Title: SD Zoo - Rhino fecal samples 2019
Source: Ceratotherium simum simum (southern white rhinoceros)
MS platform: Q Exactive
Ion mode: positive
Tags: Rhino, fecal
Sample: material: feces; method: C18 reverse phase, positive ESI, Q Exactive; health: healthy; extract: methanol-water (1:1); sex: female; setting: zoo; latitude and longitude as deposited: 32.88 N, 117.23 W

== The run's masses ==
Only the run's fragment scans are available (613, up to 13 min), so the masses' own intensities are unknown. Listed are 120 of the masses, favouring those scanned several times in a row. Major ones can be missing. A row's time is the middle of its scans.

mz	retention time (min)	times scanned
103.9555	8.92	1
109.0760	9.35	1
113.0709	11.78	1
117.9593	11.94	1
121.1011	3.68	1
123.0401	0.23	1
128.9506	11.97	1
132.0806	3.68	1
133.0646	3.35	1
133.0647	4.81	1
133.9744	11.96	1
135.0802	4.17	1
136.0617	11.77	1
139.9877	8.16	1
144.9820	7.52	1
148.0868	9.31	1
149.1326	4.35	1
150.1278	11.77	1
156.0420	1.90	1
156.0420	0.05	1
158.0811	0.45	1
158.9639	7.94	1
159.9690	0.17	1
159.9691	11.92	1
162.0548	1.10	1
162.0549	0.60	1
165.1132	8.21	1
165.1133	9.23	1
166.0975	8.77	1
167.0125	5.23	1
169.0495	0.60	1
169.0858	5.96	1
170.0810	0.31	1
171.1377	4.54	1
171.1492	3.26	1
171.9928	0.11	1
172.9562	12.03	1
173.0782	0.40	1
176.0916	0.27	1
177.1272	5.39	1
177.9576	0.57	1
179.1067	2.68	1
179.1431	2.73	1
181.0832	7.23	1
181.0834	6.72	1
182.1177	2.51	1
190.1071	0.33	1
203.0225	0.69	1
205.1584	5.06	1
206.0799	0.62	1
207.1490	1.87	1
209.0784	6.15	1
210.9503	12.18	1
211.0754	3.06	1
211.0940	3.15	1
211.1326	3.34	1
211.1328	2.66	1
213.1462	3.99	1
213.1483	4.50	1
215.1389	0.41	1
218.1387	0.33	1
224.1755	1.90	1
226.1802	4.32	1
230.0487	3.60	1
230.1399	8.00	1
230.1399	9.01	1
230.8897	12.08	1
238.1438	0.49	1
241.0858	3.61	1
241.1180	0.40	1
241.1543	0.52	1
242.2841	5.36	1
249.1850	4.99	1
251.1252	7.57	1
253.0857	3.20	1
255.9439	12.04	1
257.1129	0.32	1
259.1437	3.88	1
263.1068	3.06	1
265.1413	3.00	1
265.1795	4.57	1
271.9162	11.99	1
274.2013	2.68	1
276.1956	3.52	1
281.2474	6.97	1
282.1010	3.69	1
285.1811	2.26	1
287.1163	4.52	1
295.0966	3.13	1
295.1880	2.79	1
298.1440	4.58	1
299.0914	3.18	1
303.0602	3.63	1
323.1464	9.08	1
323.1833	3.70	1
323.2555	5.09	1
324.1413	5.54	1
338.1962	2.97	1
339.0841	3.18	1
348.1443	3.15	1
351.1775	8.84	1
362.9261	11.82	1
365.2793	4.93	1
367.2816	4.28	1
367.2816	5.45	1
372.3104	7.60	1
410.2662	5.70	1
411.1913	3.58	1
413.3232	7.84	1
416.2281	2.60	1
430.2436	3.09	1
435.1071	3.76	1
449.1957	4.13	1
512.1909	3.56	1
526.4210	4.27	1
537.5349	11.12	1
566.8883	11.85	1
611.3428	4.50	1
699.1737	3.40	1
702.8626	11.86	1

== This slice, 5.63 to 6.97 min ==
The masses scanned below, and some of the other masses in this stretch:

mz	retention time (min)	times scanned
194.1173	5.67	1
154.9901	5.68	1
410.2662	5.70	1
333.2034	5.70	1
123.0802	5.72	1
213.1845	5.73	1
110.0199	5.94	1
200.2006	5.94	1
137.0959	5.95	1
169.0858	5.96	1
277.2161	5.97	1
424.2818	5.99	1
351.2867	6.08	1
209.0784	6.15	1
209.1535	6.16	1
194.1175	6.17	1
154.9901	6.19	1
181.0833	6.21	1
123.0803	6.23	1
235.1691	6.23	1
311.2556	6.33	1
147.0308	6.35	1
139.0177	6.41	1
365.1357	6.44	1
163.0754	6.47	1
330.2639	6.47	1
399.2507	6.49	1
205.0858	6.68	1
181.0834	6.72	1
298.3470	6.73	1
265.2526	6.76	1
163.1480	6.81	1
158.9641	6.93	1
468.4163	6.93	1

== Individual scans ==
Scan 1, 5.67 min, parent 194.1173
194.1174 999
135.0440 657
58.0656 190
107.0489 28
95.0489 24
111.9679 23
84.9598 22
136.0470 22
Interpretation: [M]+ of C11H16NO2; best candidate, uncertain: (4-carboxyphenyl)methyl-trimethylazanium, C[N+](C)(C)Cc1ccc(C(=O)O)cc1.
Peaks:
  58.0656: C3H8N+
  107.0489: C7H7O+ (C4H9NO lost)
  135.0440: C8H7O2+ (C3H9N lost)
  194.1174: C11H16NO2+ (precursor)
Chance of each structure for C11H16NO2 [M]+:
  0.57 (4-carboxyphenyl)methyl-trimethylazanium, C[N+](C)(C)Cc1ccc(C(=O)O)cc1
  0.06 (3-carboxyphenyl)methyl-trimethylazanium, C[N+](C)(C)Cc1cccc(C(=O)O)c1
  0.37 not listed

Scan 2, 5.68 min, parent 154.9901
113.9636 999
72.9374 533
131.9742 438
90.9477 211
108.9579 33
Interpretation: Reads as inorganic or metal-containing ion.

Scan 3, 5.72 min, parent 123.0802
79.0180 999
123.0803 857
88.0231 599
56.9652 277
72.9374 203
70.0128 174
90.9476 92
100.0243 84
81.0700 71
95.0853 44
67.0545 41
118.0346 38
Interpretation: Likely formula C8H10O ([M+H]+, ion C8H11O+).

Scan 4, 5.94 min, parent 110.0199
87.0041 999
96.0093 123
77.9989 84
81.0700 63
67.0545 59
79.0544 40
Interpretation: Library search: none. No formula scored well.

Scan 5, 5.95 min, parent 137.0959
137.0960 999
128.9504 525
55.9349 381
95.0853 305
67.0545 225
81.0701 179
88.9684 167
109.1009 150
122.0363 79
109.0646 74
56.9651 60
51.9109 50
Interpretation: Composition C9H13O+; not identified further.

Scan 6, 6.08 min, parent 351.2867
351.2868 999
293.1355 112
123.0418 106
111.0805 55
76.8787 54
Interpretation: Ion formula probably C20H40NaO3+.

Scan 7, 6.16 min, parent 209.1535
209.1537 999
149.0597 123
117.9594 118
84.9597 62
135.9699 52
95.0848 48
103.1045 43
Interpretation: Composition C13H21O2+; not identified further. This scan alone may not settle the call.

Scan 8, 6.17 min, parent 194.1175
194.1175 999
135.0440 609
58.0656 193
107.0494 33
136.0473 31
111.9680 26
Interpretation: [M]+ of C11H16NO2; best candidate, uncertain: (4-carboxyphenyl)methyl-trimethylazanium, C[N+](C)(C)Cc1ccc(C(=O)O)cc1.
Peaks:
  58.0656: C3H8N+
  107.0494: C7H7O+ (C4H9NO lost)
  135.0440: C8H7O2+ (C3H9N lost)
  194.1175: C11H16NO2+ (precursor)
Chance of each structure for C11H16NO2 [M]+:
  0.57 (4-carboxyphenyl)methyl-trimethylazanium, C[N+](C)(C)Cc1ccc(C(=O)O)cc1
  0.06 (3-carboxyphenyl)methyl-trimethylazanium, C[N+](C)(C)Cc1cccc(C(=O)O)c1
  0.37 not listed

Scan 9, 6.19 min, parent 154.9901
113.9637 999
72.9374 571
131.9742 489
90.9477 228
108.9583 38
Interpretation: Reads as inorganic or metal-containing ion.

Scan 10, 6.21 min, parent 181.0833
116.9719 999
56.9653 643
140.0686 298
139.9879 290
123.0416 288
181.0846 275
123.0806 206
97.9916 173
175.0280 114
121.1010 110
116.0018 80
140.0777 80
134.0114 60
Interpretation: Ion formula probably C8H14NaO3+. This spectrum alone may not be enough to confirm it. Some main peaks are unassigned, so the spectrum may be mixed.

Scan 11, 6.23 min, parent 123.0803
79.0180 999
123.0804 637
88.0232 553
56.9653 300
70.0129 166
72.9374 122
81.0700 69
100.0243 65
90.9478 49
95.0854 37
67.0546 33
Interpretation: Likely formula C8H10O ([M+H]+, ion C8H11O+).

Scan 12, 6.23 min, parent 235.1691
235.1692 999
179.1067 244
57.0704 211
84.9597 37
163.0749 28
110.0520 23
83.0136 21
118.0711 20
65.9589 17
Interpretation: [M+H]+ of C15H22O2, probably 3,5-Ditert-butyl-4-hydroxybenzaldehyde, CC(C)(C)c1cc(C=O)cc(C(C)(C)C)c1O.
Peaks:
  57.0704: C4H9+ from *C(C)(C)C
  83.0136: C4H3O2+
  163.0749: C10H11O2+ (C5H12 lost)
  179.1067: C11H15O2+ from *c1cc(C=O)cc(C(C)(C)C)c1O
  235.1692: C15H23O2+ (precursor)
Chance of each structure for C15H22O2 [M+H]+:
  0.73 3,5-Ditert-butyl-4-hydroxybenzaldehyde, CC(C)(C)c1cc(C=O)cc(C(C)(C)C)c1O
  0.20 3,5-Di-tert-butylsalicylaldehyde, CC(C)(C)c1cc(C=O)c(O)c(C(C)(C)C)c1
  0.07 not listed

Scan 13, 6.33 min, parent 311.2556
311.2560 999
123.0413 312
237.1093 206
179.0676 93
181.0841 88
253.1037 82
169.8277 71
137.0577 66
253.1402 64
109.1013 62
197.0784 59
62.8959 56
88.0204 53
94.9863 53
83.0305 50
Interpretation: A weak lead: MG O-14:0, C17H36O3, [M+Na]+.

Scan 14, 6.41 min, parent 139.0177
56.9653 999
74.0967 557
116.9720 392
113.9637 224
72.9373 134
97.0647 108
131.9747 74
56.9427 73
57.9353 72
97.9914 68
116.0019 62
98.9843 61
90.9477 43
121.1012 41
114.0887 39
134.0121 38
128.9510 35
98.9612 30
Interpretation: Reads as inorganic or metal-containing ion. This scan alone may not settle the call.

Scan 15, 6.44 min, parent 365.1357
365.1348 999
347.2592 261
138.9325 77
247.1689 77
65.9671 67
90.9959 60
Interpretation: Ion formula probably C20H22NaO5+. This scan alone may not settle the call.

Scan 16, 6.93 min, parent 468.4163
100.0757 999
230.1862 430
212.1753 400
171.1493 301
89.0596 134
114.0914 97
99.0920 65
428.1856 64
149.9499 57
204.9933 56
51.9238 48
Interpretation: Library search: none. Tentative formulas, best first: C27H54N3O3+ 0.61. The first would be C27H53N3O3 as [M+H]+. Assuming C27H54N3O3+: peaks explained: 230.1862 C11H24N3O2+, 212.1753 C11H22N3O+, 171.1493 C9H19N2O+, 114.0914 C6H12NO+, 100.0757 C5H10NO+, 99.0920 C5H11N2+.

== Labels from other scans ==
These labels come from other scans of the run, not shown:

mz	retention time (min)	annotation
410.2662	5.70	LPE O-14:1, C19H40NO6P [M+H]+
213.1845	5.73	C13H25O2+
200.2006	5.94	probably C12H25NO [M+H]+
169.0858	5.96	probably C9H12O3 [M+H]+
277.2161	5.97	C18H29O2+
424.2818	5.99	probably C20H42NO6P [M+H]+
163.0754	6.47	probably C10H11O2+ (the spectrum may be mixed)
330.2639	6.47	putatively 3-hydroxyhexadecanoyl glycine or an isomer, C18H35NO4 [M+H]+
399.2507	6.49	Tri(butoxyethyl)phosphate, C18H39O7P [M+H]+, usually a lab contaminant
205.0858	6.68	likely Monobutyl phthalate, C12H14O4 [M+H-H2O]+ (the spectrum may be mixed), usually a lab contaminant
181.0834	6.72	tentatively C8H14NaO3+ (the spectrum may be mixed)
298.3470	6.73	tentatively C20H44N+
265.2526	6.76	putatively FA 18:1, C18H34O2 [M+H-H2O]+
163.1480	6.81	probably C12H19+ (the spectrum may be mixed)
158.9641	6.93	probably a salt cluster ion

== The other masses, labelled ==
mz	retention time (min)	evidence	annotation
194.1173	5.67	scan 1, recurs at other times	tentatively (4-carboxyphenyl)methyl-trimethylazanium, C11H16NO2 [M]+, usually a lab contaminant (perhaps background, or a peak's tail)
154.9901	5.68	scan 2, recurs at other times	probably an inorganic or metal-containing ion (perhaps background, or a peak's tail)
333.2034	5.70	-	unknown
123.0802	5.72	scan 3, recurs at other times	probably C8H10O [M+H]+ (perhaps background, or a peak's tail)
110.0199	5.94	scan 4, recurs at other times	unknown (perhaps background, or a peak's tail)
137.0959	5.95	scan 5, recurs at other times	probably C9H13O+ (perhaps background, or a peak's tail)
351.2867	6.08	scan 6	tentatively C20H40NaO3+
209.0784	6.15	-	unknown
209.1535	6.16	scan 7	probably C13H21O2+
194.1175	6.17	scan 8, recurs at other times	tentatively (4-carboxyphenyl)methyl-trimethylazanium, C11H16NO2 [M]+, usually a lab contaminant (perhaps background, or a peak's tail)
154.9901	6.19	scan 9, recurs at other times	probably an inorganic or metal-containing ion (perhaps background, or a peak's tail)
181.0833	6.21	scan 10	tentatively C8H14NaO3+ (the spectrum may be mixed)
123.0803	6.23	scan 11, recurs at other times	probably C8H10O [M+H]+ (perhaps background, or a peak's tail)
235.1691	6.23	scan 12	likely 3,5-Ditert-butyl-4-hydroxybenzaldehyde, C15H22O2 [M+H]+, usually a lab contaminant
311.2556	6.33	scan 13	tentatively MG O-14:0, C17H36O3 [M+Na]+
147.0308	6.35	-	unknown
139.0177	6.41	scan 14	probably an inorganic or metal-containing ion
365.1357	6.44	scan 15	tentatively C20H22NaO5+
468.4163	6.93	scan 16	unknown